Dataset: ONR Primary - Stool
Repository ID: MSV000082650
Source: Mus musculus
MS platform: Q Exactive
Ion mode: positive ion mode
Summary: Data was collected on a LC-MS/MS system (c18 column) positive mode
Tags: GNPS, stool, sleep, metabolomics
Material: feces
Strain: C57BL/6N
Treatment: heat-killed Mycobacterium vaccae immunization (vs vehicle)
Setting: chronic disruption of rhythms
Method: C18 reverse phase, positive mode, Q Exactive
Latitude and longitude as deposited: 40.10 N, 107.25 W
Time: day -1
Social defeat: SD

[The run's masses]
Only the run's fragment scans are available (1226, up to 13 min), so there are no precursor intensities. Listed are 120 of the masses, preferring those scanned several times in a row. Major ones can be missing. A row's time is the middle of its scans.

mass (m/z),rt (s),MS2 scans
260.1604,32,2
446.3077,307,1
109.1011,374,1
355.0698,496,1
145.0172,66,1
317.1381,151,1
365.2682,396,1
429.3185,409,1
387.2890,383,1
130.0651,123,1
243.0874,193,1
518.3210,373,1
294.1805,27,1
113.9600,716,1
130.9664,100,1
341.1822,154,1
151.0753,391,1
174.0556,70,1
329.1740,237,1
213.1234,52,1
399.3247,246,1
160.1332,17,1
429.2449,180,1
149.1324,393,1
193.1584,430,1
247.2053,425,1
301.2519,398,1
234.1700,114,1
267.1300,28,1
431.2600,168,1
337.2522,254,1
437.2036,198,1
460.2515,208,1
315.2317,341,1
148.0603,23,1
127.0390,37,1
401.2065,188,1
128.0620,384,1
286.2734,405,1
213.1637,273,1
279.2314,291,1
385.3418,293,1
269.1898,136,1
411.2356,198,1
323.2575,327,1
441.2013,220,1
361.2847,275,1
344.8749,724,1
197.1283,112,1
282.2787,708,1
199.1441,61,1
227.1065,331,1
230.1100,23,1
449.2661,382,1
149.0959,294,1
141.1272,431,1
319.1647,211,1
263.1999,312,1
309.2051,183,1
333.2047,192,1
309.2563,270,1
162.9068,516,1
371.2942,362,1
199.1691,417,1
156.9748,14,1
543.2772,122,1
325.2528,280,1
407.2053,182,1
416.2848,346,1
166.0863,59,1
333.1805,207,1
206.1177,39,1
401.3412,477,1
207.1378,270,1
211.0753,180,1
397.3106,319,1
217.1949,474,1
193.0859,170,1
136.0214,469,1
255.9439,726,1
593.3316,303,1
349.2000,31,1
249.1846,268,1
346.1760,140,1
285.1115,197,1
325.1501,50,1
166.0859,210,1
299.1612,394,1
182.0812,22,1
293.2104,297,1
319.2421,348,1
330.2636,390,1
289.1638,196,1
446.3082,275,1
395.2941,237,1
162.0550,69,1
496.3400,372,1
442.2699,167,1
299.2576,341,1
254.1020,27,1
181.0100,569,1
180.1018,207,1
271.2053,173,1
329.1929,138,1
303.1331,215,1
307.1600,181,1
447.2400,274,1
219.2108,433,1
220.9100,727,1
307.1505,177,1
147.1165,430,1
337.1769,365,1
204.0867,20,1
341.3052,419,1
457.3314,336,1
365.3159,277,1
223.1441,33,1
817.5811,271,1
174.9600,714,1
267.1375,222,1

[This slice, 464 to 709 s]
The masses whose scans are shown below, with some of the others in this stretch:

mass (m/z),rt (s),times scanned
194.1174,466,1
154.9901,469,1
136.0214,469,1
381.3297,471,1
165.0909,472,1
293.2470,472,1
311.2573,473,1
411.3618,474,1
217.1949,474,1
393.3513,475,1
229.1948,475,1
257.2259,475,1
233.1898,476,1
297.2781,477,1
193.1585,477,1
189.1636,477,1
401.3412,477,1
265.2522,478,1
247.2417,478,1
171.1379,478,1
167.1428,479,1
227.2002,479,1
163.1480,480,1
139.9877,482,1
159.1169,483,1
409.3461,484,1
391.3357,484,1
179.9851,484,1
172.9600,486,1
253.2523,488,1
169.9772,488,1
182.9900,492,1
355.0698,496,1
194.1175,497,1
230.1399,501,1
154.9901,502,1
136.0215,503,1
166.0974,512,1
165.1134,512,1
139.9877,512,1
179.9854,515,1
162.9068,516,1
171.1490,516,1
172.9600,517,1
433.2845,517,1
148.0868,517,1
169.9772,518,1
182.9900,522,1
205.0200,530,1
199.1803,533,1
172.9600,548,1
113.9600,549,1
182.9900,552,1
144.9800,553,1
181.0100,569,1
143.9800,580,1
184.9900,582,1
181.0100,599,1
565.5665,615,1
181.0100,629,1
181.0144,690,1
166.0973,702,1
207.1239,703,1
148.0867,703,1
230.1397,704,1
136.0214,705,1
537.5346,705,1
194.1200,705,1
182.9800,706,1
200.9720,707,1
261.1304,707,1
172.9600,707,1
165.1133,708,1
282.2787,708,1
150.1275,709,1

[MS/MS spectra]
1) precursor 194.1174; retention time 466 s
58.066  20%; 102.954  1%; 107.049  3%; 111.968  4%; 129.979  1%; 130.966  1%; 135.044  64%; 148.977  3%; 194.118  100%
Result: Fragment formulas: 135.044 C8H7O2+, 58.066 C3H8N+. Tentatively (4-carboxyphenyl)methyl-trimethylazanium, C[N+](C)(C)Cc1ccc(C(=O)O)cc1 (C11H16NO2, [M]+).
Candidates for C11H16NO2 [M]+, with the chance of each: (4-carboxyphenyl)methyl-trimethylazanium, C[N+](C)(C)Cc1ccc(C(=O)O)cc1 58%; (3-carboxyphenyl)methyl-trimethylazanium, C[N+](C)(C)Cc1cccc(C(=O)O)c1 6%; not listed 36%

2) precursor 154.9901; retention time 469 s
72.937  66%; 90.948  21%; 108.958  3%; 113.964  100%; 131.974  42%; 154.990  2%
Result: Reads as inorganic or metal-containing ion.

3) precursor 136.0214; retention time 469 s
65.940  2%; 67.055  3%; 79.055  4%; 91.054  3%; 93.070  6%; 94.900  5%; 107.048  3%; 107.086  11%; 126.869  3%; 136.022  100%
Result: Reads as inorganic or metal-containing ion. A better scan would help confirm this.

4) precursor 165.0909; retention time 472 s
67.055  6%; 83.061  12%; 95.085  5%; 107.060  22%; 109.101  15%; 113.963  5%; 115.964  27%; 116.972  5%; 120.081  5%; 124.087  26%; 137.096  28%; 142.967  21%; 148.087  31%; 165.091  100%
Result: Precursor loses CO to 137.096. By mass alone: 148.087 C8H10N3+, 137.096 C9H13O+, 124.087 C6H10N3+, 109.101 C8H13+, 107.060 C6H7N2+.

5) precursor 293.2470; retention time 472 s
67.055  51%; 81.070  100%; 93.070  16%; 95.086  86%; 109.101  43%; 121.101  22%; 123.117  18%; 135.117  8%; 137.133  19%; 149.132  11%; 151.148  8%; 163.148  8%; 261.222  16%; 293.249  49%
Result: Likely the lipid FA 18:3 methyl ester (C19H32O2, [M+H]+).

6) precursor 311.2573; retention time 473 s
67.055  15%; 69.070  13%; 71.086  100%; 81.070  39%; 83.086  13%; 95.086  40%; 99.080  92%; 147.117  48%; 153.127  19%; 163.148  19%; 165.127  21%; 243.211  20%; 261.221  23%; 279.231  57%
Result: Fragments: 279.231 C18H31O2+, 147.117 C11H15+, 99.080 C6H11O+, 95.086 C7H11+, 81.070 C6H9+, 71.086 C5H11+. A weak lead: FA 18:2;O methyl ester, C19H34O3, [M+H]+.

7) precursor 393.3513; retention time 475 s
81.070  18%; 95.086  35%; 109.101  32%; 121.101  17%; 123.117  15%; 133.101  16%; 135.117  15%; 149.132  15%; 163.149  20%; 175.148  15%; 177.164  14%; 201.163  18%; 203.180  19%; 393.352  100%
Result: Fragments: 163.149 C12H19+, 109.101 C8H13+, 95.086 C7H11+. Best ion formula, uncertain: C29H45+.

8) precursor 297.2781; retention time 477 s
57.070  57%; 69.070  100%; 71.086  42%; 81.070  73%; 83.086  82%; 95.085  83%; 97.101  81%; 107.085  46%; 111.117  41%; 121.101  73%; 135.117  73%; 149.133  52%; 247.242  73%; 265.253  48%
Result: Assigned ions: 95.085 C7H11+, 83.086 C6H11+, 69.070 C5H9+. A weak lead: FA 18:1 methyl ester, C19H36O2, [M+H]+.

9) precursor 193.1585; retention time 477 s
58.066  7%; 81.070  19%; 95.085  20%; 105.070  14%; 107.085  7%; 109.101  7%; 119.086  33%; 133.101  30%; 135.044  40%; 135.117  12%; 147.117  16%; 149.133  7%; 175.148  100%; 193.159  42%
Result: Assigned product ions: 175.148 C13H19+, 133.101 C10H13+, 119.086 C9H11+. Likely formula C13H20O ([M+H]+, ion C13H21O+).

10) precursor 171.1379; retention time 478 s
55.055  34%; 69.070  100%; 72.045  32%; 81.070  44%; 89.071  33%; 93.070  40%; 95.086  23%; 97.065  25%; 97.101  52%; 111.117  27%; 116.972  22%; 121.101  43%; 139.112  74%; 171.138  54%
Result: Fragment formulas: 139.112 C9H15O+, 69.070 C5H9+. A weak lead: FA 9:1 methyl ester, C10H18O2, [M+H]+.

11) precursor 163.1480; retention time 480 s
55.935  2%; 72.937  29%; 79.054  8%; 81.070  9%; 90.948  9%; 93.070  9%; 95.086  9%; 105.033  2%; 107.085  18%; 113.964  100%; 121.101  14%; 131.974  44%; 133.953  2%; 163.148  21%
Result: The ion is C12H19+. A better scan would help confirm this. Much of the strong signal is not assigned to this ion.

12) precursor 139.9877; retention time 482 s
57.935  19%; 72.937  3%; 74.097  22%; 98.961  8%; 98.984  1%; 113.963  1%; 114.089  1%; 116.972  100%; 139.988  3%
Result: Reads as inorganic or metal-containing ion.

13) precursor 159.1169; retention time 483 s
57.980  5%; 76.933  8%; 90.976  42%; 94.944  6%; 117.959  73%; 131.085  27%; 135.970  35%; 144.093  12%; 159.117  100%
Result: The ion is C12H15+. A better scan would help confirm this.

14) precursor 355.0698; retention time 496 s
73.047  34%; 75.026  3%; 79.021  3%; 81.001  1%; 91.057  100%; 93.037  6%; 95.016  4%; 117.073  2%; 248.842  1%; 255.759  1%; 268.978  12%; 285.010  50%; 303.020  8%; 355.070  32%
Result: Reads as siloxane background ion.

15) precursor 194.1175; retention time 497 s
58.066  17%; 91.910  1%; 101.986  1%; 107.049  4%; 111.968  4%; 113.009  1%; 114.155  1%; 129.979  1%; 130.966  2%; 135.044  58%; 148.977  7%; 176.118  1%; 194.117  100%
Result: Assigned ions: 135.044 C8H7O2+, 58.066 C3H8N+. Tentatively (4-carboxyphenyl)methyl-trimethylazanium, C[N+](C)(C)Cc1ccc(C(=O)O)cc1 (C11H16NO2, [M]+).
Candidates for C11H16NO2 [M]+, with the chance of each: (4-carboxyphenyl)methyl-trimethylazanium, C[N+](C)(C)Cc1ccc(C(=O)O)cc1 57%; (3-carboxyphenyl)methyl-trimethylazanium, C[N+](C)(C)Cc1cccc(C(=O)O)c1 6%; not listed 37%

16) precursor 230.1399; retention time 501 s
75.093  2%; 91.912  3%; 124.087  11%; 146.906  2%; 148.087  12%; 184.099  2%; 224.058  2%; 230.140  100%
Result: Assigned product ions: 148.087 C8H10N3+, 124.087 C6H10N3+. Best ion formula, uncertain: C12H16N5+.

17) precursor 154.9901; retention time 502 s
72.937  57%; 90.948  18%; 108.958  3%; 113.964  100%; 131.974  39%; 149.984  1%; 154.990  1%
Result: Reads as inorganic or metal-containing ion.

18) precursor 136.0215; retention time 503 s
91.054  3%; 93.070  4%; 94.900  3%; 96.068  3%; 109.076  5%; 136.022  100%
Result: Best ion formula, uncertain: C7H6NS+.

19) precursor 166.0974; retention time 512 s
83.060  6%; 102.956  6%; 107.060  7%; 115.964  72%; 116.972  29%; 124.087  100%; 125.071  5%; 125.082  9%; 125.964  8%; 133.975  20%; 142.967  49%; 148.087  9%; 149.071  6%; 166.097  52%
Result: Assigned product ions: 148.087 C8H10N3+, 124.087 C6H10N3+, 107.060 C6H7N2+. Likely formula C8H11N3O ([M+H]+, ion C8H12N3O+). Much of the strong signal is not assigned to this ion.

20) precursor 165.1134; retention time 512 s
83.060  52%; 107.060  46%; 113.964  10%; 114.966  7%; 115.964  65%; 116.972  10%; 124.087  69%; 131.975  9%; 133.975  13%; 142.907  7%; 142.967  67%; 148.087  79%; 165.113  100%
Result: Assigned product ions: 148.087 C8H10N3+, 124.087 C6H10N3+, 107.060 C6H7N2+, 83.060 C4H7N2+. Best ion formula, uncertain: C8H13N4+.

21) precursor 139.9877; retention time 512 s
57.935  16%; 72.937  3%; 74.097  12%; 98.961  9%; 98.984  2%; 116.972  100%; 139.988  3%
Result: Reads as inorganic or metal-containing ion.

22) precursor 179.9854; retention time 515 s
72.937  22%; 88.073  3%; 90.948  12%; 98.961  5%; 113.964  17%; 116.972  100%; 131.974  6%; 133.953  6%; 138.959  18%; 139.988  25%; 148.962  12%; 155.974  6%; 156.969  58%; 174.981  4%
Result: Probably not a sample metabolite as such: iron adduct ion, FeC5H6N3O+.

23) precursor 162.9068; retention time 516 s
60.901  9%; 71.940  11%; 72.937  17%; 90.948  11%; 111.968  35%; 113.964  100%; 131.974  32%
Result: Reads as inorganic or metal-containing ion.

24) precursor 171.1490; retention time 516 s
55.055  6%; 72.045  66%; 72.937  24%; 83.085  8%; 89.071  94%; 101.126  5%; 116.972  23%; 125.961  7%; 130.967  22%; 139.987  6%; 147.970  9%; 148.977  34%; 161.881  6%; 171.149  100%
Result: Fragments: 89.071 C3H9N2O+, 83.085 C6H11+, 72.045 C3H6NO+, 55.055 C4H7+. Tentatively 3-Cyclohexyl-1,1-dimethylurea, CN(C)C(=O)NC1CCCCC1 (C9H18N2O, [M+H]+).
Candidates for C9H18N2O [M+H]+, with the chance of each: 3-Cyclohexyl-1,1-dimethylurea, CN(C)C(=O)NC1CCCCC1 58%; not listed 42%

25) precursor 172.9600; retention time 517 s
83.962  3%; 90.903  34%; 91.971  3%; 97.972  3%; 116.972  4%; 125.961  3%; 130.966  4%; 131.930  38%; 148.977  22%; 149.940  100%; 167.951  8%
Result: Reads as inorganic or metal-containing ion.

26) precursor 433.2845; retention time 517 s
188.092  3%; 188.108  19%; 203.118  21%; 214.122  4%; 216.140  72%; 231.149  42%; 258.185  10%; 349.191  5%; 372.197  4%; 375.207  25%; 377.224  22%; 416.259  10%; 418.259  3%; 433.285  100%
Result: Assigned ions: 377.224 C24H29N2O2+, 375.207 C24H27N2O2+, 258.185 C17H24NO+, 231.149 C14H19N2O+, 203.118 C12H15N2O+, 188.108 C12H14NO+. The ion is C28H37N2O2+. Class: Quinolines and derivatives.

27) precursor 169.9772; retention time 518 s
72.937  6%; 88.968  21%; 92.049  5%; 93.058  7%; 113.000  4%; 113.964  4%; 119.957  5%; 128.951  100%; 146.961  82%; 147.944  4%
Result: Reads as inorganic or metal-containing ion.

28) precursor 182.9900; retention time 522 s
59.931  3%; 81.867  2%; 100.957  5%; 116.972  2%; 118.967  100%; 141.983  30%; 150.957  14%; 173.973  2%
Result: Reads as inorganic or metal-containing ion.

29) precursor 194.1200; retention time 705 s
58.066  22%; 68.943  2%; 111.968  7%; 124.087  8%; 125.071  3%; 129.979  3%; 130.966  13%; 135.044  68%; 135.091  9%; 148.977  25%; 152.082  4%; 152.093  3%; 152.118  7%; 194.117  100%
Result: By mass alone: 58.066 C3H8N+.

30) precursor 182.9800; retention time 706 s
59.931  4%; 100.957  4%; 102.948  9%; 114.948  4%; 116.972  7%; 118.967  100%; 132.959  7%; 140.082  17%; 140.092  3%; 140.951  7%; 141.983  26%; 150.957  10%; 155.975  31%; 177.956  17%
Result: Reads as inorganic or metal-containing ion.

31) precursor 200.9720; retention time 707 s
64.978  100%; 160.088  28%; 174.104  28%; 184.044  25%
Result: Reads as inorganic or metal-containing ion. A better scan would help confirm this.

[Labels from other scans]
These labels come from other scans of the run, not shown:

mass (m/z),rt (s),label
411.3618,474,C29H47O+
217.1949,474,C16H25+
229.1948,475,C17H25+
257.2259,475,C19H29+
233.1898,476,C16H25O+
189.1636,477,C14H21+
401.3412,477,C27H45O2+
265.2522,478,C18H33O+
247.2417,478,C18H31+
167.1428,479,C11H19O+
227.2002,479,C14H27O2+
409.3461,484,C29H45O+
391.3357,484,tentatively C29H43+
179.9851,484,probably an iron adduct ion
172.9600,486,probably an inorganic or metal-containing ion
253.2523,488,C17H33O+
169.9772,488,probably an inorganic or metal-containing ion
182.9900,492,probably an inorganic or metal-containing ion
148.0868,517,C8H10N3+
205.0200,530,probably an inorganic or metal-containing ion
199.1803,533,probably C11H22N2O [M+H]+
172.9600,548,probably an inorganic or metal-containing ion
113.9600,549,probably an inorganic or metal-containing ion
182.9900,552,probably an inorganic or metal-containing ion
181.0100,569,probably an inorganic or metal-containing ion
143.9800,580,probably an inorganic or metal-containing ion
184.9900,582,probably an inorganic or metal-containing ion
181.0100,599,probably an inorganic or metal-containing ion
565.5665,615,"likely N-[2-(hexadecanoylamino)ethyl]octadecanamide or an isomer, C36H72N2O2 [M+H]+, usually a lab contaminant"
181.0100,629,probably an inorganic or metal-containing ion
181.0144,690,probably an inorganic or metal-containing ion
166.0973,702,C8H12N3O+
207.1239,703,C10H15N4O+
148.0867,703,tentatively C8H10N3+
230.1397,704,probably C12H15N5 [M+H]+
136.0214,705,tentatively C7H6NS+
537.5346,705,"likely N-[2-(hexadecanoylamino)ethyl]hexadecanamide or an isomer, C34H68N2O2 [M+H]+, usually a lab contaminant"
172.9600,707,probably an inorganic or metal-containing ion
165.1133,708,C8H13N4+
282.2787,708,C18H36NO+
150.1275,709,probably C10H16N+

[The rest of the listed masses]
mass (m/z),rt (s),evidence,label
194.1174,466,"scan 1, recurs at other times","tentatively (4-carboxyphenyl)methyl-trimethylazanium, C11H16NO2 [M]+, usually a lab contaminant (perhaps background, or a peak's tail)"
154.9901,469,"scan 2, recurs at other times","probably an inorganic or metal-containing ion (perhaps background, or a peak's tail)"
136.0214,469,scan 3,probably an inorganic or metal-containing ion
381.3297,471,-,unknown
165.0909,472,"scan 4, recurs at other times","unknown (perhaps background, or a peak's tail)"
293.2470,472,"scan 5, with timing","likely FA 18:3 methyl ester, C19H32O2 [M+H]+, though it may just be [M+H-H2O]+ of the molecule that gives 311.2573 (tentatively FA 18:2;O methyl ester)"
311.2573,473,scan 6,"tentatively FA 18:2;O methyl ester, C19H34O3 [M+H]+"
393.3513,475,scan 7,tentatively C29H45+
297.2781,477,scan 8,"tentatively FA 18:1 methyl ester, C19H36O2 [M+H]+"
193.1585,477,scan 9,probably C13H20O [M+H]+
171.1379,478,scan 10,"tentatively FA 9:1 methyl ester, C10H18O2 [M+H]+"
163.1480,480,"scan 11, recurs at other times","probably C12H19+ (the spectrum may be mixed) (perhaps background, or a peak's tail)"
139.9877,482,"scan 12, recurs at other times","probably an inorganic or metal-containing ion (perhaps background, or a peak's tail)"
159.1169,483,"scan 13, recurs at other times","probably C12H15+ (perhaps background, or a peak's tail)"
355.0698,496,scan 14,probably a siloxane background ion
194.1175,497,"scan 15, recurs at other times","tentatively (4-carboxyphenyl)methyl-trimethylazanium, C11H16NO2 [M]+, usually a lab contaminant (perhaps background, or a peak's tail)"
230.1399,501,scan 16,tentatively C12H16N5+
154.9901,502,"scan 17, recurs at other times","probably an inorganic or metal-containing ion (perhaps background, or a peak's tail)"
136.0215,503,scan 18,tentatively C7H6NS+
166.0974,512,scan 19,probably C8H11N3O [M+H]+ (the spectrum may be mixed)
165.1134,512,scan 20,tentatively C8H13N4+
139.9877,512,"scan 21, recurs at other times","probably an inorganic or metal-containing ion (perhaps background, or a peak's tail)"
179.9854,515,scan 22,probably an iron adduct ion
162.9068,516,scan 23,probably an inorganic or metal-containing ion
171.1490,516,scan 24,"tentatively 3-Cyclohexyl-1,1-dimethylurea, C9H18N2O [M+H]+"
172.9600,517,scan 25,probably an inorganic or metal-containing ion
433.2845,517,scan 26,C28H37N2O2+
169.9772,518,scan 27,probably an inorganic or metal-containing ion
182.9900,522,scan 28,probably an inorganic or metal-containing ion
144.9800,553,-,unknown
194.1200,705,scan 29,unknown
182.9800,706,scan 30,probably an inorganic or metal-containing ion
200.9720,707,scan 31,probably an inorganic or metal-containing ion
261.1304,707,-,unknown